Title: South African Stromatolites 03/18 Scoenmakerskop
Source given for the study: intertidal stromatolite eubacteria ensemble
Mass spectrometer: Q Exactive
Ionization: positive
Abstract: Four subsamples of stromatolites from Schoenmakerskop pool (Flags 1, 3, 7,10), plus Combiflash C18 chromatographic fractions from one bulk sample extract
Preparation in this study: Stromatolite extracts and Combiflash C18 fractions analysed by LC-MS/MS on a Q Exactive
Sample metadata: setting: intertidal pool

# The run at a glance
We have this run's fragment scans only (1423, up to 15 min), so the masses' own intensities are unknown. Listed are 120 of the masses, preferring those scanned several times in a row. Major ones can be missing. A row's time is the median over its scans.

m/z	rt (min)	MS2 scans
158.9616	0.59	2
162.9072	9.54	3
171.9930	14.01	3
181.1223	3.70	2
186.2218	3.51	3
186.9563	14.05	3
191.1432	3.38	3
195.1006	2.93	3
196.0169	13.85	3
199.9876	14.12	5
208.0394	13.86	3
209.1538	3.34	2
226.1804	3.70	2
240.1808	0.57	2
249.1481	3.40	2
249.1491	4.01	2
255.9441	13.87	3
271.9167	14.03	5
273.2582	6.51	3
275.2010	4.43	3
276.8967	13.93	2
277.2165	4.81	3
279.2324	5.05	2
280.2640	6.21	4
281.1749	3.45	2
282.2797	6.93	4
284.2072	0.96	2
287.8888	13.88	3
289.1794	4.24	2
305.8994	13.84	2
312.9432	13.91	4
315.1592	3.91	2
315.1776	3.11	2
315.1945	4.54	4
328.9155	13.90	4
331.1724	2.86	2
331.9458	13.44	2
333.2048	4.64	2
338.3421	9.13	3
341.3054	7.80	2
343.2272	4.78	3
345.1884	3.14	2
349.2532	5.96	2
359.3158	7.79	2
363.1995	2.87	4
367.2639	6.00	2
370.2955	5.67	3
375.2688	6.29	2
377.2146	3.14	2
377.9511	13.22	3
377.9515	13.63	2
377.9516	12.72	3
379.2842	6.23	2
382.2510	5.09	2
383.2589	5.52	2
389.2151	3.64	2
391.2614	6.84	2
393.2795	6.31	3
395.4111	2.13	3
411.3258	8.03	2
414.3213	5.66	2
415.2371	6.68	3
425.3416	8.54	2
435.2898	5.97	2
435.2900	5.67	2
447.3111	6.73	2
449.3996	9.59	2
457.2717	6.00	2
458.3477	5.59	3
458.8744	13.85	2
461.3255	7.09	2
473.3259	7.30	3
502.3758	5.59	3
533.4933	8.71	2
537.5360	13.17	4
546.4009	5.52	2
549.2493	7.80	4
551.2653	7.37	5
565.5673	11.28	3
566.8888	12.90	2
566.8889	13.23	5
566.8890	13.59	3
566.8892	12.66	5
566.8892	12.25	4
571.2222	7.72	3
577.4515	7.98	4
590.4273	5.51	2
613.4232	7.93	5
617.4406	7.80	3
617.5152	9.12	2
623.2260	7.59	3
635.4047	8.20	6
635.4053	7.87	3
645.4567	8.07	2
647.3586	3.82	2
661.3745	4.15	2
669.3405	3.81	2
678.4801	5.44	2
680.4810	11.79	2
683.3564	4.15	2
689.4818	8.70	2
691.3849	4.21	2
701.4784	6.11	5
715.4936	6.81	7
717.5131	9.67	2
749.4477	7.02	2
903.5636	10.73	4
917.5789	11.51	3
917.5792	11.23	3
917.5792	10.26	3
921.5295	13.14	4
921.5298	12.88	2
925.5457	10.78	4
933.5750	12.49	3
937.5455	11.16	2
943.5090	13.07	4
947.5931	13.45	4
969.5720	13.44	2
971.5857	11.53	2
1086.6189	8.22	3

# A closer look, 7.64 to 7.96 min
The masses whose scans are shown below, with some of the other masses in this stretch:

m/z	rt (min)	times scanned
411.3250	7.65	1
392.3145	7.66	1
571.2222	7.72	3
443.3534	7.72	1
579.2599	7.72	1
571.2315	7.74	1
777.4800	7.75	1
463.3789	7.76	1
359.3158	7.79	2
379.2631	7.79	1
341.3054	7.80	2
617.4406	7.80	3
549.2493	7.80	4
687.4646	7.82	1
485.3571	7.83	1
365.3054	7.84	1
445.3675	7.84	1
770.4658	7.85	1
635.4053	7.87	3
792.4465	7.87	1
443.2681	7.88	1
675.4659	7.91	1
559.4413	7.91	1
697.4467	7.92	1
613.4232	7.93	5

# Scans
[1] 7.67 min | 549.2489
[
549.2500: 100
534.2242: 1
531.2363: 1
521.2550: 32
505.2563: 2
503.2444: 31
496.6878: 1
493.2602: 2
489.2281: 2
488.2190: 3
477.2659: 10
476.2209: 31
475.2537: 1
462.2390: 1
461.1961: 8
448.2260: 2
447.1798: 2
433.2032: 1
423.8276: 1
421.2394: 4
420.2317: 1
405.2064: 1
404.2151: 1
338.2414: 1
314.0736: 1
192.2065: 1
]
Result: Tentative composition C33H33N4O4+. This scan alone may not settle the call. Estimated probability 0.81.
Peak formulas, by exact mass: 477.2659 = C31H33N4O+ (loss of C2O3) | 489.2281 = C31H29N4O2+ (loss of C2H4O2) | 493.2602 = C31H33N4O2+ (loss of C2O2) | 503.2444 = C32H31N4O2+ (loss of CH2O2) | 521.2550 = C32H33N4O3+ (loss of CO) | 549.2500 = C33H33N4O4+ precursor

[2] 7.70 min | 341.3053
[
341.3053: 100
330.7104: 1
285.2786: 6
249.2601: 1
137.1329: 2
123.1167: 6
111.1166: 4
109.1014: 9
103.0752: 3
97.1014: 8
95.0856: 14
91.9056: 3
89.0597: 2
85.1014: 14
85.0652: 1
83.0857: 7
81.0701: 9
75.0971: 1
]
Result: Composition C21H41O3+; not identified further. Estimated probability 1.00. Class: Glycerolipids.
Peak formulas, by exact mass: 81.0701 = C6H9+ | 83.0857 = C6H11+ | 85.0652 = C5H9O+ | 85.1014 = C6H13+ | 95.0856 = C7H11+ | 97.1014 = C7H13+ | 103.0752 = C5H11O2+ | 109.1014 = C8H13+ | 111.1166 = C8H15+ | 123.1167 = C9H15+ | 137.1329 = C10H17+ | 285.2786 = C18H37O2+ (loss of C3H4O) | 341.3053 = C21H41O3+ precursor

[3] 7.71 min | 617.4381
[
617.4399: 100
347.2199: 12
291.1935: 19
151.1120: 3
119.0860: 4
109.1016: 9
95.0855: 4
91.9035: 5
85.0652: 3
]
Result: By mass alone: 151.1120 C10H15O+, 119.0860 C9H11+, 109.1016 C8H13+, 95.0855 C7H11+, 85.0652 C5H9O+. Formula candidates: C35H62NaO7+ 0.15. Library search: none.

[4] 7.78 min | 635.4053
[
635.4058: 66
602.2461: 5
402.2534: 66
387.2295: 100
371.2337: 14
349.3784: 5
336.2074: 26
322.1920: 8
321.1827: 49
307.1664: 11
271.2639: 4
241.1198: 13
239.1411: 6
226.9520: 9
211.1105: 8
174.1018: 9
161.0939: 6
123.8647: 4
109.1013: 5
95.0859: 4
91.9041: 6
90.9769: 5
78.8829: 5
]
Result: Tentative composition C41H56NaO4+. Another ion of the same compound would help confirm this. Estimated probability 0.73.
Peak formulas, by exact mass: 95.0859 = C7H11+ | 109.1013 = C8H13+ | 161.0939 = C9H14NaO+ | 211.1105 = C13H16NaO+ | 239.1411 = C15H20NaO+ | 241.1198 = C14H18NaO2+ | 271.2639 = C17H35O2+ | 307.1664 = C19H24NaO2+ | 321.1827 = C20H26NaO2+ | 336.2074 = C21H29NaO2+• | 371.2337 = C25H32NaO+ | 387.2295 = C25H32NaO2+ | 402.2534 = C26H35NaO2+• | 635.4058 = C41H56NaO4+ precursor

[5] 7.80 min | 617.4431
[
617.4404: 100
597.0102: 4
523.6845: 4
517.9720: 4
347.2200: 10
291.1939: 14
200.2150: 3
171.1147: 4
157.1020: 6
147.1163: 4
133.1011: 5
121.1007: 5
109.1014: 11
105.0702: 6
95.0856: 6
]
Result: By mass alone: 157.1020 C12H13+, 133.1011 C10H13+, 109.1014 C8H13+, 105.0702 C8H9+, 95.0856 C7H11+. No formula scored well. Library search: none.

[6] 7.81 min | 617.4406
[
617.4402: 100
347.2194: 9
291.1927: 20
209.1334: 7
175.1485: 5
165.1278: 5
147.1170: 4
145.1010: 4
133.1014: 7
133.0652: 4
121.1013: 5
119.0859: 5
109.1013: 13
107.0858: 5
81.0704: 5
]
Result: By mass alone: 165.1278 C11H17O+, 147.1170 C11H15+, 145.1010 C11H13+, 133.1014 C10H13+, 121.1013 C9H13+, 119.0859 C9H11+, 109.1013 C8H13+, 107.0858 C8H11+, 81.0704 C6H9+. Formula candidates: C35H62NaO7+ 0.14. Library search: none.

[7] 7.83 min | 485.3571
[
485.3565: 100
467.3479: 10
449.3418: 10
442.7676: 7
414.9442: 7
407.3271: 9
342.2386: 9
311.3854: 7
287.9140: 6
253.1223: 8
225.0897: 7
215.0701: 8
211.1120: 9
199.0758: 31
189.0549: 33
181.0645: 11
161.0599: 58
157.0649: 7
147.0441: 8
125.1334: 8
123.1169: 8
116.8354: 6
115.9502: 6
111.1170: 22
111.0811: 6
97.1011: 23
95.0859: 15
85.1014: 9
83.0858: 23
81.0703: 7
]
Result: Precursor loses H2O to 467.3479. By mass alone: 123.1169 C9H15+, 111.1170 C8H15+, 111.0811 C7H11O+, 97.1011 C7H13+, 95.0859 C7H11+, 85.1014 C6H13+, 83.0858 C6H11+, 81.0703 C6H9+. No formula scored well. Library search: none.

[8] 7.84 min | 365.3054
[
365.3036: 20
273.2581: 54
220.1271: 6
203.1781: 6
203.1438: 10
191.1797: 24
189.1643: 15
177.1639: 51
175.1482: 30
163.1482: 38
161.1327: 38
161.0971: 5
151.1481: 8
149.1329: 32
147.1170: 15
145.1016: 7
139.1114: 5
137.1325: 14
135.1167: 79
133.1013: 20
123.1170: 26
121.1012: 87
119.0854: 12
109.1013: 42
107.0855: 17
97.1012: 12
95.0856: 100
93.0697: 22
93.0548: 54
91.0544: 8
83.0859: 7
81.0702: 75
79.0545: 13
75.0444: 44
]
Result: Composition C23H41O3+; not identified further. Estimated probability 1.00.
Peak formulas, by exact mass: 75.0444 = C3H7O2+ | 79.0545 = C6H7+ | 81.0702 = C6H9+ | 83.0859 = C6H11+ | 91.0544 = C7H7+ | 93.0548 = C3H9O3+ | 93.0697 = C7H9+ | 95.0856 = C7H11+ | 97.1012 = C7H13+ | 107.0855 = C8H11+ | 109.1013 = C8H13+ | 119.0854 = C9H11+ | 121.1012 = C9H13+ | 123.1170 = C9H15+ | 133.1013 = C10H13+ | 135.1167 = C10H15+ | 137.1325 = C10H17+ | 139.1114 = C9H15O+ | 145.1016 = C11H13+ | 147.1170 = C11H15+ | 149.1329 = C11H17+ | 151.1481 = C11H19+ | 161.0971 = C11H13O+ | 161.1327 = C12H17+ | 163.1482 = C12H19+ | 175.1482 = C13H19+ | 177.1639 = C13H21+ | 189.1643 = C14H21+ | 191.1797 = C14H23+ | 273.2581 = C20H33+ (loss of C3H8O3) | 365.3036 = C23H41O3+ precursor

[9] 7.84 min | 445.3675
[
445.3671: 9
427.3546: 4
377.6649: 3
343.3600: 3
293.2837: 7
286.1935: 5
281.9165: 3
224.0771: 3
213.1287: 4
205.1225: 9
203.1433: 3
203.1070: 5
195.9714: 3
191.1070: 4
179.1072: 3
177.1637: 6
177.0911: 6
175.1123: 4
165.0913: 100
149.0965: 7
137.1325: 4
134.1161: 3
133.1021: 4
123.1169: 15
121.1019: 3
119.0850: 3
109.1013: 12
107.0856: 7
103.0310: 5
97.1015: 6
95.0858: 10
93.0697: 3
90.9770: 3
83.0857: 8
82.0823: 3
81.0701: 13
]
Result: Composition C29H49O3+; not identified further. Estimated probability 0.99. Class: Prenol lipids.
Peak formulas, by exact mass: 81.0701 = C6H9+ | 83.0857 = C6H11+ | 95.0858 = C7H11+ | 97.1015 = C7H13+ | 107.0856 = C8H11+ | 109.1013 = C8H13+ | 123.1169 = C9H15+ | 133.1021 = C10H13+ | 137.1325 = C10H17+ | 149.0965 = C10H13O+ | 165.0913 = C10H13O2+ | 177.0911 = C11H13O2+ | 177.1637 = C13H21+ | 191.1070 = C12H15O2+ | 203.1070 = C13H15O2+ | 205.1225 = C13H17O2+ | 293.2837 = C20H37O+ | 445.3671 = C29H49O3+ precursor

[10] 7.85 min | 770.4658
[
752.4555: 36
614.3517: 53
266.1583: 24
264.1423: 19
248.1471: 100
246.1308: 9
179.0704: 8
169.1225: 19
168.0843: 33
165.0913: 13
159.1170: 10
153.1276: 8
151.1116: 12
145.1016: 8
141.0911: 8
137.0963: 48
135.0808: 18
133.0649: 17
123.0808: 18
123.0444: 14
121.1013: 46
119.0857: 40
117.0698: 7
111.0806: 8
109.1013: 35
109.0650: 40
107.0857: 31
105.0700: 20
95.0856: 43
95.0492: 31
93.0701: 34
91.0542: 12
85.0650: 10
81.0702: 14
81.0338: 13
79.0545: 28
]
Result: Precursor loses H2O to 752.4555. By mass alone: 169.1225 C10H17O2+, 159.1170 C12H15+, 153.1276 C10H17O+, 151.1116 C10H15O+, 145.1016 C11H13+, 141.0911 C8H13O2+, 137.0963 C9H13O+, 135.0808 C9H11O+, 123.0808 C8H11O+, 123.0444 C7H7O2+, 121.1013 C9H13+, 119.0857 C9H11+, 117.0698 C9H9+, 111.0806 C7H11O+, 109.1013 C8H13+, 109.0650 C7H9O+, 107.0857 C8H11+, 105.0700 C8H9+, 95.0856 C7H11+, 95.0492 C6H7O+, 93.0701 C7H9+, 91.0542 C7H7+, 85.0650 C5H9O+, 81.0702 C6H9+, 81.0338 C5H5O+, 79.0545 C6H7+. No formula scored well. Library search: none.

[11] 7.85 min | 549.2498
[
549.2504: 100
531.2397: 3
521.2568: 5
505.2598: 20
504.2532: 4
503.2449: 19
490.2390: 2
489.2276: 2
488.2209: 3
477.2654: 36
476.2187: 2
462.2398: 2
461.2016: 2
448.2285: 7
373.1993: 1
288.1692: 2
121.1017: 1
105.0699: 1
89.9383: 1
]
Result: Tentative composition C33H33N4O4+. Estimated probability 0.58.
Peak formulas, by exact mass: 121.1017 = C9H13+ | 448.2285 = C31H30NO2+ | 477.2654 = C31H33N4O+ (loss of C2O3) | 489.2276 = C31H29N4O2+ (loss of C2H4O2) | 503.2449 = C32H31N4O2+ (loss of CH2O2) | 504.2532 = C32H32N4O2+• | 505.2598 = C32H33N4O2+ (loss of CO2) | 521.2568 = C32H33N4O3+ (loss of CO) | 531.2397 = C33H31N4O3+ (loss of H2O) | 549.2504 = C33H33N4O4+ precursor
Candidates for C33H32N4O4 [M+H]+, with the chance of each: C=Cc1c(C)c2cc3nc4c5c6[nH]c(cc7nc(cc1[nH]2)C(C)=C7CC)c(C)c6C(=O)OC5(O)C(=O)CCC4C3C (0.09) | C=CC1=C(C)c2cc3[nH]c(c4c5[nH]c(cc6nc(cc1n2)C(C)=C6CC)c(C)c5C(=O)OC4=O)C(CCC=O)C3C (in silico) (0.05) | other (0.86)

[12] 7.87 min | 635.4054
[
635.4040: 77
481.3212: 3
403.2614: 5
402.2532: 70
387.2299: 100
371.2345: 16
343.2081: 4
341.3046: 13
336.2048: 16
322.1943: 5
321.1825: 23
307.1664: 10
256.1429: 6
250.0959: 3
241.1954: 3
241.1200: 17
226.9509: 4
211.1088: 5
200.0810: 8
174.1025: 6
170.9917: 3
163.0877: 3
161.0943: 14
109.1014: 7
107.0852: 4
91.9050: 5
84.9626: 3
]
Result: By mass alone: 174.1025 C10H12N3+, 109.1014 C8H13+. No formula scored well. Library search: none.

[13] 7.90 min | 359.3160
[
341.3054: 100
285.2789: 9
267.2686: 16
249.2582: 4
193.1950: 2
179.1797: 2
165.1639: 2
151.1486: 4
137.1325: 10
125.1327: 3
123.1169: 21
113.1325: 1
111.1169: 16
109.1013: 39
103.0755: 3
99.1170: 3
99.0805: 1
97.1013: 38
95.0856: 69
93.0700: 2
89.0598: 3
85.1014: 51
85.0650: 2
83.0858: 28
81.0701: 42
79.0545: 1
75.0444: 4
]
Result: Tentative: MG 18:0 (C21H42O4, [M+H]+). (monoacylglycerol).
Peak formulas, by exact mass: 75.0444 = C3H7O2+ | 81.0701 = C6H9+ | 83.0858 = C6H11+ | 85.0650 = C5H9O+ | 85.1014 = C6H13+ | 95.0856 = C7H11+ | 97.1013 = C7H13+ | 99.0805 = C6H11O+ | 99.1170 = C7H15+ | 103.0755 = C5H11O2+ | 109.1013 = C8H13+ | 111.1169 = C8H15+ | 123.1169 = C9H15+ | 125.1327 = C9H17+ | 137.1325 = C10H17+ | 151.1486 = C11H19+ | 165.1639 = C12H21+ | 179.1797 = C13H23+ | 249.2582 = C18H33+ | 267.2686 = C18H35O+ (loss of C3H8O3) | 285.2789 = C18H37O2+ (loss of C3H6O2) | 341.3054 = C21H41O3+ (loss of H2O)

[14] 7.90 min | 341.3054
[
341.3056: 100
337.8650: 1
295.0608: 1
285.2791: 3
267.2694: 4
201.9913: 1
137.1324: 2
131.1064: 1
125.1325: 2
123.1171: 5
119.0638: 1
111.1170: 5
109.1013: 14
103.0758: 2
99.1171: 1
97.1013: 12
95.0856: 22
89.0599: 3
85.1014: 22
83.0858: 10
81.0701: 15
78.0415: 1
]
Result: Appears at about the same time as scan 13, and the two masses fit one molecule, C21H42O4, as [M+H]+ there and [M+H-H2O]+ here. The ion is then C21H41O3+.
Peak formulas, by exact mass: 81.0701 = C6H9+ | 83.0858 = C6H11+ | 85.1014 = C6H13+ | 95.0856 = C7H11+ | 97.1013 = C7H13+ | 99.1171 = C7H15+ | 103.0758 = C5H11O2+ | 109.1013 = C8H13+ | 111.1170 = C8H15+ | 123.1171 = C9H15+ | 125.1325 = C9H17+ | 131.1064 = C7H15O2+ | 137.1324 = C10H17+ | 267.2694 = C18H35O+ (loss of C3H6O2) | 285.2791 = C18H37O2+ (loss of C3H4O) | 341.3056 = C21H41O3+ precursor

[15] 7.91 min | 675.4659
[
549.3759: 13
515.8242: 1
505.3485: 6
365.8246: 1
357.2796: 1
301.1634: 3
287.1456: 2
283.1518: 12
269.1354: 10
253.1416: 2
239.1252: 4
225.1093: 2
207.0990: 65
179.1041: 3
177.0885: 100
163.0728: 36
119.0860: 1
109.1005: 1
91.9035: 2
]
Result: No formula scored well. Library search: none.

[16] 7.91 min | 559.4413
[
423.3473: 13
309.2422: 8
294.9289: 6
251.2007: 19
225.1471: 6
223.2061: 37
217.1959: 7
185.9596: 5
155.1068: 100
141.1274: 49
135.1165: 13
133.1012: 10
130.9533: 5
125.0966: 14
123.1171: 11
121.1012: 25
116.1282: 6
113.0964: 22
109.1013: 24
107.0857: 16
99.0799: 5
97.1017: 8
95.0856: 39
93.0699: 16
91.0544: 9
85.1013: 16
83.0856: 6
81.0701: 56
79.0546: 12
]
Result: By mass alone: 155.1068 C9H15O2+, 141.1274 C9H17O+, 135.1165 C10H15+, 133.1012 C10H13+, 125.0966 C8H13O+, 123.1171 C9H15+, 121.1012 C9H13+, 113.0964 C7H13O+, 109.1013 C8H13+, 107.0857 C8H11+, 97.1017 C7H13+, 95.0856 C7H11+, 93.0699 C7H9+, 91.0544 C7H7+, 85.1013 C6H13+, 83.0856 C6H11+, 81.0701 C6H9+, 79.0546 C6H7+. Formula candidates: C32H63O5S+ 0.09. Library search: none.

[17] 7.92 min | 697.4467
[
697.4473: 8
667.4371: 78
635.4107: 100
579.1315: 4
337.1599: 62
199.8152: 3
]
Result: Precursor loses CH2O to 667.4371. Formula candidates: C45H61O6+ 0.47. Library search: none.

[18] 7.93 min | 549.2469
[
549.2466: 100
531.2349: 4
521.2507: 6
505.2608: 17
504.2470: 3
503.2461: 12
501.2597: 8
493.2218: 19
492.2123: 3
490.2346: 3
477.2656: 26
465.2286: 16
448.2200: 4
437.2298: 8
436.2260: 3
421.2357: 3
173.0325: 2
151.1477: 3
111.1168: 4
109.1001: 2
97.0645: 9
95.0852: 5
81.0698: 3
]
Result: Precursor loses H2O to 531.2349, CO to 521.2507. By mass alone: 151.1477 C11H19+, 111.1168 C8H15+, 95.0852 C7H11+, 81.0698 C6H9+. No formula scored well. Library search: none.

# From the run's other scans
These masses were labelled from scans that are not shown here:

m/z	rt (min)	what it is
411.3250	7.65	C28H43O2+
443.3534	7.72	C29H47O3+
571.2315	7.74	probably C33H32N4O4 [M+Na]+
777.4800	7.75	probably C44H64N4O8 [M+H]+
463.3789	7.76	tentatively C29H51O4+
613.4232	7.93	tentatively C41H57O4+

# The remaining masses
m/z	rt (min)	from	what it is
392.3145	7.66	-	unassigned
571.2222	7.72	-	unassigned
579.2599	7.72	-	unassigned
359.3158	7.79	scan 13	tentatively MG 18:0 or an isomer, C21H42O4 [M+H]+
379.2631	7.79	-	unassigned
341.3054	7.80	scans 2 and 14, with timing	probably [M+H-H2O]+ of the molecule that gives 359.3158 (tentatively MG 18:0 or an isomer)
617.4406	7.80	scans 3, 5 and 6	unassigned
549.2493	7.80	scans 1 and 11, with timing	probably [M+H]+ of the molecule that gives 571.2315 (C33H32N4O4)
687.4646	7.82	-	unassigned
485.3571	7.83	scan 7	unassigned
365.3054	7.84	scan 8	C23H41O3+
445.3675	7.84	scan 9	C29H49O3+
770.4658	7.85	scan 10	unassigned
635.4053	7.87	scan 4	tentatively C41H56NaO4+
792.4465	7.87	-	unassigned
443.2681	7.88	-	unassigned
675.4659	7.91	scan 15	unassigned
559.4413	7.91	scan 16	unassigned
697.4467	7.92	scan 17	unassigned

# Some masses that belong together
- At 7.74 min, 2 masses probably come from one molecule, C33H32N4O4: 571.2315 [M+Na]+ and 549.2493 [M+H]+.
- At 7.79 min, 2 masses probably come from one molecule, tentatively MG 18:0 or an isomer (C21H42O4): 359.3158 [M+H]+ and 341.3054 [M+H-H2O]+.